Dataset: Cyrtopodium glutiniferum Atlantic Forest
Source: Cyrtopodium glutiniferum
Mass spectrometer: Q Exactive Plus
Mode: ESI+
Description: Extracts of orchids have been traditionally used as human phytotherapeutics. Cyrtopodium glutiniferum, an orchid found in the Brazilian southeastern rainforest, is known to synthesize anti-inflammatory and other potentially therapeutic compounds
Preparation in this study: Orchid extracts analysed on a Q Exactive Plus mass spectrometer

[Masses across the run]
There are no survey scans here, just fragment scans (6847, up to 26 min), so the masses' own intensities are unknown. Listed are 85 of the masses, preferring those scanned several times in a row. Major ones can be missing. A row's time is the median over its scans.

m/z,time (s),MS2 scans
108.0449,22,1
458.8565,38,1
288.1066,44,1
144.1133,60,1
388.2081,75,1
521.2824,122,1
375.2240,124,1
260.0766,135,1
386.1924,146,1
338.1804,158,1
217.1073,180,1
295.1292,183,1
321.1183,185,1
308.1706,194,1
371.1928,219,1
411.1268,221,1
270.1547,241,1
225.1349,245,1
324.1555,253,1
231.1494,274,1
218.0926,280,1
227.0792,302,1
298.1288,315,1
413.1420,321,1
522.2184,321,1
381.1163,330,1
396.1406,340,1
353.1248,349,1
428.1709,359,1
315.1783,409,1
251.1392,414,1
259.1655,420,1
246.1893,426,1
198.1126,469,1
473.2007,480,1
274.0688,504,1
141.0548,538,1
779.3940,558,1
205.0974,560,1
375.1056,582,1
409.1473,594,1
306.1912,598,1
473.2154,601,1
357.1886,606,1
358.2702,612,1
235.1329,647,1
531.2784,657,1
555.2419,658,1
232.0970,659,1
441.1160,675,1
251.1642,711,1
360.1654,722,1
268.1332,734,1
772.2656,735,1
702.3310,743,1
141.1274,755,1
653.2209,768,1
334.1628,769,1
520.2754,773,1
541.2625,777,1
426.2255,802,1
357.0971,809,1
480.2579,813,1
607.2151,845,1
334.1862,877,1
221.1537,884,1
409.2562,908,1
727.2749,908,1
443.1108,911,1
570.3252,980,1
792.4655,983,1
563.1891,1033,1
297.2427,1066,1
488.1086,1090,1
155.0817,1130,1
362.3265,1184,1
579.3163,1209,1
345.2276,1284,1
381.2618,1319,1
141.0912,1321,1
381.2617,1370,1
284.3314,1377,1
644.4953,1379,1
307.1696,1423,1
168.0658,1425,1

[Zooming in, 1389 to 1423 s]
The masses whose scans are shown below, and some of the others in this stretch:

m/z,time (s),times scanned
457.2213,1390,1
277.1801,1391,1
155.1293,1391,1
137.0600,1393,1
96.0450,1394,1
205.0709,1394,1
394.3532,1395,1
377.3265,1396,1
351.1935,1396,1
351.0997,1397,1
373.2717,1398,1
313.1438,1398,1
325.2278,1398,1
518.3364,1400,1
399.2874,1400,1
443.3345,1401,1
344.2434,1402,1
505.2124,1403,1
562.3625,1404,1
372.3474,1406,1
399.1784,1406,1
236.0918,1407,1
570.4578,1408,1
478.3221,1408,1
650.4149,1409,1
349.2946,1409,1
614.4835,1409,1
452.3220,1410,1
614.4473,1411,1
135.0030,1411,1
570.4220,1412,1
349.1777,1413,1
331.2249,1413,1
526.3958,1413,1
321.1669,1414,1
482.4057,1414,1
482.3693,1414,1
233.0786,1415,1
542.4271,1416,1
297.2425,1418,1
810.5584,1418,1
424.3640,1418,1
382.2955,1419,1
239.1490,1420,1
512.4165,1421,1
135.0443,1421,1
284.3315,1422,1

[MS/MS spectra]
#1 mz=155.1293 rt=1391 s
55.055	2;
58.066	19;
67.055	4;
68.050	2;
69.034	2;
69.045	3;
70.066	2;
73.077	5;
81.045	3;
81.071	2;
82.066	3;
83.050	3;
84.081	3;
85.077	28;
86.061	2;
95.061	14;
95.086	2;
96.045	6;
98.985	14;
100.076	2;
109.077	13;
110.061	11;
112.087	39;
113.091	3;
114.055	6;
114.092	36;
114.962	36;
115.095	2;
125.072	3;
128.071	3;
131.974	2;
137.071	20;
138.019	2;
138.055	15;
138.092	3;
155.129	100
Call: Likely formula C7H14N4 ([M+H]+, ion C7H15N4+).

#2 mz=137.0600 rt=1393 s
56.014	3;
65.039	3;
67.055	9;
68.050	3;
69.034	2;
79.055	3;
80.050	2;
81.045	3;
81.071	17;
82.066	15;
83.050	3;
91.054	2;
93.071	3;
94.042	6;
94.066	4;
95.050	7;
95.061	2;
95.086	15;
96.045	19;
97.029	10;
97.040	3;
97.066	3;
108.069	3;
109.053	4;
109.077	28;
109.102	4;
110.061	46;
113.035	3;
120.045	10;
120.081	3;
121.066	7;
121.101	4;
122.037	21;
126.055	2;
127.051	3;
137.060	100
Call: Best ion formula, uncertain: C8H9O2+.

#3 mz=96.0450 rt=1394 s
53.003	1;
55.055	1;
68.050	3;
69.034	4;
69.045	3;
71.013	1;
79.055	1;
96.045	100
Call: Neutral losses: HCN to 69.034, CO to 68.050.

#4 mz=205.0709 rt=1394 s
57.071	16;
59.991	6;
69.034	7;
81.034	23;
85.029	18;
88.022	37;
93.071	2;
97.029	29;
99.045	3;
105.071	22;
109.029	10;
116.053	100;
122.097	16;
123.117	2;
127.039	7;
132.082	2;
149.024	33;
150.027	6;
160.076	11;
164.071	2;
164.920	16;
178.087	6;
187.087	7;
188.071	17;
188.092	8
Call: Ion formula C8H13O6+; adduct and structure open. Much of the strong signal is not assigned to this ion.

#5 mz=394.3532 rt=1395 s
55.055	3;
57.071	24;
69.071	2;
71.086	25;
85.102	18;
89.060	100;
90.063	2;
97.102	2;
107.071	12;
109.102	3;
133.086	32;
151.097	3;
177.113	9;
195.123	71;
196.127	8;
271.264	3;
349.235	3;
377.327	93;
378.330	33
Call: Likely formula C21H44O5 ([M+NH4]+, ion C21H48NO5+).
Assigned peaks: m/z 377.327 C21H45O5+; m/z 195.123 C8H19O5+; m/z 107.071 C4H11O3+; m/z 85.102 C6H13+; m/z 71.086 C5H11+; m/z 57.071 C4H9+
Structure candidates for C21H44O5 [M+NH4]+, most likely first: 2-[2-[2-(2-tridecoxyethoxy)ethoxy]ethoxy]ethanol, CCCCCCCCCCCCCOCCOCCOCCOCCO 25%; 2-[2-[2-[2-(11-methyldodecoxy)ethoxy]ethoxy]ethoxy]ethanol, CC(C)CCCCCCCCCCOCCOCCOCCOCCO 3%; none of these 72%

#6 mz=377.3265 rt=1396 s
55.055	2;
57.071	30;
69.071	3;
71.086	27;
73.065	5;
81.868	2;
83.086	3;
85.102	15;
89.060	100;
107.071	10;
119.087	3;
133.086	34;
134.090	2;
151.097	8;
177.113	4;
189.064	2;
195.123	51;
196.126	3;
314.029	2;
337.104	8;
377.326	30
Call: Appears at about the same time as scan 5, and together they fit one molecule, C21H44O5, as [M+NH4]+ there and [M+H]+ here. Tentatively 2-[2-[2-(2-tridecoxyethoxy)ethoxy]ethoxy]ethanol, CCCCCCCCCCCCCOCCOCCOCCOCCO or a related isomer (C21H44O5, [M+H]+).
Assigned peaks: m/z 377.326 precursor; m/z 195.123 C8H19O5+; m/z 151.097 C6H15O4+; m/z 107.071 C4H11O3+; m/z 85.102 C6H13+; m/z 73.065 C4H9O+; m/z 71.086 C5H11+; m/z 57.071 C4H9+
Structure candidates for C21H44O5 [M+H]+, most likely first: 2-[2-[2-(2-tridecoxyethoxy)ethoxy]ethoxy]ethanol, CCCCCCCCCCCCCOCCOCCOCCOCCO 45%; none of these 55%

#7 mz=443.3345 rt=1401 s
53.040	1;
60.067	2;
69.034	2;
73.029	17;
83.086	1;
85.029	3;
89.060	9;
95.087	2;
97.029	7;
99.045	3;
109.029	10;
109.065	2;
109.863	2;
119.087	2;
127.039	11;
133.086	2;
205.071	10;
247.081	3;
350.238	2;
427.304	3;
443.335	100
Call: Best ion formula, uncertain: C23H48NaO6+. This ion alone may not settle the call.
Assigned peaks: m/z 443.335 precursor; m/z 427.304 C22H44NaO6+; m/z 127.039 C6H7O3+; m/z 119.087 C9H11+; m/z 109.065 C7H9O+; m/z 109.029 C6H5O2+; m/z 99.045 C5H7O2+; m/z 97.029 C5H5O2+; m/z 95.087 C7H11+; m/z 85.029 C4H5O2+; m/z 83.086 C6H11+; m/z 73.029 C3H5O2+; m/z 69.034 C4H5O+; m/z 53.040 C4H5+

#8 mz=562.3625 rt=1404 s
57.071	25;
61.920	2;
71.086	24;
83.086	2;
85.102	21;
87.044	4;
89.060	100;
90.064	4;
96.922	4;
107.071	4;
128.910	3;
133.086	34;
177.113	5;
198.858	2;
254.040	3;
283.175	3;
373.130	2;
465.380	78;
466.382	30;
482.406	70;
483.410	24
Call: Tentatively CCCCCCCCCCCCCOCCOCCOCCOCCOCCOCCOS(=O)(=O)O or a related isomer (C25H52O10S, [M+NH4]+). Class: Organic sulfuric acids and derivatives.
Assigned peaks: m/z 465.380 C25H53O7+; m/z 177.113 C8H17O4+; m/z 133.086 C6H13O3+; m/z 107.071 C4H11O3+; m/z 89.060 C4H9O2+; m/z 87.044 C4H7O2+; m/z 85.102 C6H13+; m/z 71.086 C5H11+; m/z 57.071 C4H9+

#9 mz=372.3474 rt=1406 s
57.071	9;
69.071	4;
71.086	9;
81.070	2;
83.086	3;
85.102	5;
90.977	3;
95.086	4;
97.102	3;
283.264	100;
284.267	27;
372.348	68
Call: Likely 2-hexadecanoyloxyethyl-(2-hydroxyethyl)-dimethylazanium, CCCCCCCCCCCCCCCC(=O)OCC[N+](C)(C)CCO or a close isomer (C22H46NO3, [M]+).
Assigned peaks: m/z 372.348 precursor; m/z 283.264 C18H35O2+; m/z 95.086 C7H11+; m/z 85.102 C6H13+; m/z 71.086 C5H11+; m/z 57.071 C4H9+

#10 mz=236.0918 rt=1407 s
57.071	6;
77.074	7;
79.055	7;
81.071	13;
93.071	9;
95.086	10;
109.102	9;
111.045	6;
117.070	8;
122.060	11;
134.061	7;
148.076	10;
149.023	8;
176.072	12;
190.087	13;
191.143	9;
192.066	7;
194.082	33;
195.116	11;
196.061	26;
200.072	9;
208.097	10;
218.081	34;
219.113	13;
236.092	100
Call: Best ion formula, uncertain: C12H14NO4+.
Assigned peaks: m/z 236.092 precursor; m/z 208.097 C11H14NO3+; m/z 200.072 C12H10NO2+; m/z 196.061 C9H10NO4+; m/z 194.082 C10H12NO3+; m/z 192.066 C10H10NO3+; m/z 190.087 C11H12NO2+; m/z 176.072 C10H10NO2+; m/z 149.023 C8H5O3+; m/z 148.076 C9H10NO+; m/z 134.061 C8H8NO+; m/z 122.060 C7H8NO+; m/z 117.070 C9H9+; m/z 111.045 C6H7O2+; m/z 95.086 C7H11+; m/z 93.071 C7H9+; m/z 81.071 C6H9+; m/z 79.055 C6H7+; m/z 57.071 C4H9+

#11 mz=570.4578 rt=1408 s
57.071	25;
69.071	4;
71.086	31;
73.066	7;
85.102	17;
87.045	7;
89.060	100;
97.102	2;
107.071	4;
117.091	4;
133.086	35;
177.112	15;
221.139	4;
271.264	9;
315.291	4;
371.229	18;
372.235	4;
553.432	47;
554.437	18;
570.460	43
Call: Likely formula C29H60O9 ([M+NH4]+, ion C29H64NO9+).
Assigned peaks: m/z 570.460 precursor; m/z 371.229 C16H35O9+; m/z 271.264 C17H35O2+; m/z 177.112 C8H17O4+; m/z 133.086 C6H13O3+; m/z 107.071 C4H11O3+; m/z 89.060 C4H9O2+; m/z 87.045 C4H7O2+; m/z 85.102 C6H13+; m/z 73.066 C4H9O+; m/z 71.086 C5H11+; m/z 57.071 C4H9+
Structure candidates for C29H60O9 [M+NH4]+, most likely first: CCCCCCCCCCCCCOCCOCCOCCOCCOCCOCCOCCOCCO 22%; CCCCCCCCCCCC(C)OCCOCCOCCOCCOCCOCCOCCOCCO 15%; none of these 63%

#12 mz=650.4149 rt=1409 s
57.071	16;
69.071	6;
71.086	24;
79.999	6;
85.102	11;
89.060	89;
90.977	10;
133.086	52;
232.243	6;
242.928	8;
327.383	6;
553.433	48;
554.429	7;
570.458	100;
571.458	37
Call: Small ions: 133.086 C6H13O3+, 89.060 C4H9O2+, 85.102 C6H13+, 71.086 C5H11+, 57.071 C4H9+. Possible markers: 133.086 (polyethylene glycol unit), 89.060 (polyethylene glycol unit).

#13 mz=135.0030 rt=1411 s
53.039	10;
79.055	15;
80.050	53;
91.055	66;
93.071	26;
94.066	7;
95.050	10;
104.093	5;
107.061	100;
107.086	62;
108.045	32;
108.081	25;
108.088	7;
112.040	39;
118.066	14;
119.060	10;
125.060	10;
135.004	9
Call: Not annotated.

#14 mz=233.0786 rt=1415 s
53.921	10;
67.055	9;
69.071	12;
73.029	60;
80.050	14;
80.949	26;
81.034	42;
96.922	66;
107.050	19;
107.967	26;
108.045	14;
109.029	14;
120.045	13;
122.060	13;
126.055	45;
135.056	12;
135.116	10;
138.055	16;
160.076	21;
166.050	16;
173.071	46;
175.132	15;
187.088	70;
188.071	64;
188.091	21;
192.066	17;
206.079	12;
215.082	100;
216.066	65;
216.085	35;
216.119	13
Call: Ion formula C11H14NaO4+; adduct and structure open. This ion alone may not settle the call. Much of the strong signal is not assigned to this ion.

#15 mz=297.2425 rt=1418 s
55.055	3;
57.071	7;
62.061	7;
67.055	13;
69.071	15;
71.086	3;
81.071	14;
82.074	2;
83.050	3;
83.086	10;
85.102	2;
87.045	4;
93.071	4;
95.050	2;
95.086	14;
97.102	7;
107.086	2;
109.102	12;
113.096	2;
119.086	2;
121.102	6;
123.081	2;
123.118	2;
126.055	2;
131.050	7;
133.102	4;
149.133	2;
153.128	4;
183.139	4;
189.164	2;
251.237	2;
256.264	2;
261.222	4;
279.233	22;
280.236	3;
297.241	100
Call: Neutral losses: H2O to 279.233, 2 H2O to 261.222. Small ions: 153.128 C10H17O+, 123.081 C8H11O+, 121.102 C9H13+, 113.096 C7H13O+, 109.102 C8H13+, 107.086 C8H11+, 97.102 C7H13+, 95.086 C7H11+, 93.071 C7H9+, 87.045 C4H7O2+, 85.102 C6H13+, 83.086 C6H11+, 81.071 C6H9+, 71.086 C5H11+, 69.071 C5H9+.

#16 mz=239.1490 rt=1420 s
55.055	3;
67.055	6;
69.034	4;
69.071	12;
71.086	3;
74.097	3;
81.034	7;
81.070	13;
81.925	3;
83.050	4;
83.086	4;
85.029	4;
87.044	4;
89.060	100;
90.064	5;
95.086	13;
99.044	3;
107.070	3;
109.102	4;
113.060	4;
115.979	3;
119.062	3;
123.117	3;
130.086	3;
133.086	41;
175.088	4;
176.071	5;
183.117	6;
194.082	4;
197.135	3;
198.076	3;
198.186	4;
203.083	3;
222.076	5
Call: Ion formula C10H23O6+; adduct and structure open. Possibly formed in the source.
Assigned peaks: m/z 133.086 C6H13O3+; m/z 113.060 C6H9O2+; m/z 109.102 C8H13+; m/z 95.086 C7H11+; m/z 89.060 C4H9O2+; m/z 85.029 C4H5O2+; m/z 83.086 C6H11+; m/z 81.070 C6H9+; m/z 81.034 C5H5O+; m/z 69.071 C5H9+; m/z 69.034 C4H5O+; m/z 67.055 C5H7+

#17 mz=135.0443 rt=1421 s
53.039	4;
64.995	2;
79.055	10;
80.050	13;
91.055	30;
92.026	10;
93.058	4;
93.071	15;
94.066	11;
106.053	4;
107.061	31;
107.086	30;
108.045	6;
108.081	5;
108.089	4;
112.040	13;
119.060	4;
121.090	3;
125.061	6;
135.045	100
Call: Ion formula C8H7O2+; adduct and structure open.

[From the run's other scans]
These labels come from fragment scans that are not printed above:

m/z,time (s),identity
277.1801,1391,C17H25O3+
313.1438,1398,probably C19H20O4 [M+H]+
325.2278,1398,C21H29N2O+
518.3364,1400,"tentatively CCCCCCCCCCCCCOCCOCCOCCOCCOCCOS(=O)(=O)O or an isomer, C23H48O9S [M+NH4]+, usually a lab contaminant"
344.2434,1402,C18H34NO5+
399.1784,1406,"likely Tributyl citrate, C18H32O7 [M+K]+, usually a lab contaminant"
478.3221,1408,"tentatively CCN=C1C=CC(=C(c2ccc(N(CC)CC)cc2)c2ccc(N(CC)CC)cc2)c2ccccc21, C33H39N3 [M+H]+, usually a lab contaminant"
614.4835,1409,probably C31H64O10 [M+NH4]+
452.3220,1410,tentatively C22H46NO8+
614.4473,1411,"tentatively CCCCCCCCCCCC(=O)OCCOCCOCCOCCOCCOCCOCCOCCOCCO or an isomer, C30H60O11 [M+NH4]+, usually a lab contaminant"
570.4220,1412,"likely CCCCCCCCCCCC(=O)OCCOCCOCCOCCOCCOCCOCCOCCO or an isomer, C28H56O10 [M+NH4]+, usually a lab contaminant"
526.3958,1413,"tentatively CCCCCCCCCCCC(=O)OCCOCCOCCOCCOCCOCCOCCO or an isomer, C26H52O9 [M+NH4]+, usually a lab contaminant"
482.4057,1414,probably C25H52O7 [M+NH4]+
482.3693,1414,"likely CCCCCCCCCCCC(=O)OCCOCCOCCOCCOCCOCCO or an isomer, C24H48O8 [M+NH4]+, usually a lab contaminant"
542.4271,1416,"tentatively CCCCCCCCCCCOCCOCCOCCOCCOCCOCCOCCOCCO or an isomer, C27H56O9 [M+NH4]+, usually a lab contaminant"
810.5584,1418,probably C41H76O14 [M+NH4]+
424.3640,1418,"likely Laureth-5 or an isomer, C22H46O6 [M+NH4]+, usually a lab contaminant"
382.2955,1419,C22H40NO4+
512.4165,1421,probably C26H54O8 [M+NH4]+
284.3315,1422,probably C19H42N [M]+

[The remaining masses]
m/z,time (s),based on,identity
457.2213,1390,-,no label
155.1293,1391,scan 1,probably C7H14N4 [M+H]+
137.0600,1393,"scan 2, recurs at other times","tentatively C8H9O2+ (perhaps background, or a peak's tail)"
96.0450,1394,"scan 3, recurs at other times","no label (perhaps background, or a peak's tail)"
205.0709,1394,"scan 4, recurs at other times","probably C8H13O6+ (the spectrum may be mixed) (perhaps background, or a peak's tail)"
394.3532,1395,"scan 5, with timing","probably [M+NH4]+ of the molecule that gives 377.3265 (C21H44O5), usually a lab contaminant"
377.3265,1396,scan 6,"tentatively 2-[2-[2-(2-tridecoxyethoxy)ethoxy]ethoxy]ethanol or an isomer, C21H44O5 [M+H]+, usually a lab contaminant"
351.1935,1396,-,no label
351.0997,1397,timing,probably [M+K]+ of the molecule that gives 313.1438 (C19H20O4)
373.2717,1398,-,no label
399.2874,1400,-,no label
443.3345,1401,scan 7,tentatively C23H48NaO6+
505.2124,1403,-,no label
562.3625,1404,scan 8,"tentatively CCCCCCCCCCCCCOCCOCCOCCOCCOCCOCCOS(=O)(=O)O or an isomer, C25H52O10S [M+NH4]+, usually a lab contaminant"
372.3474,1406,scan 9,"likely 2-hexadecanoyloxyethyl-(2-hydroxyethyl)-dimethylazanium or an isomer, C22H46NO3 [M]+"
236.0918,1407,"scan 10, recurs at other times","tentatively C12H14NO4+ (perhaps background, or a peak's tail)"
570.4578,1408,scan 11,probably C29H60O9 [M+NH4]+
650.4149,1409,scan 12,no label
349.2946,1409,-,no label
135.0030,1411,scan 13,no label
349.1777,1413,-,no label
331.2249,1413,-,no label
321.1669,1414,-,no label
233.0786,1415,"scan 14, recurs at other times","probably C11H14NaO4+ (the spectrum may be mixed) (perhaps background, or a peak's tail)"
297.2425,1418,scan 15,no label
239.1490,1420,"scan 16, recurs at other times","C10H23O6+ (perhaps background, or a peak's tail)"
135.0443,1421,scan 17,probably C8H7O2+

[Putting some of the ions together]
- At 1396 s, 2 masses probably come from one molecule, tentatively 2-[2-[2-(2-tridecoxyethoxy)ethoxy]ethoxy]ethanol or an isomer (C21H44O5), usually a lab contaminant: 377.3265 [M+H]+ and 394.3532 [M+NH4]+.
- At 1398 s, 2 masses probably come from one molecule, C19H20O4: 313.1438 [M+H]+ and 351.0997 [M+K]+.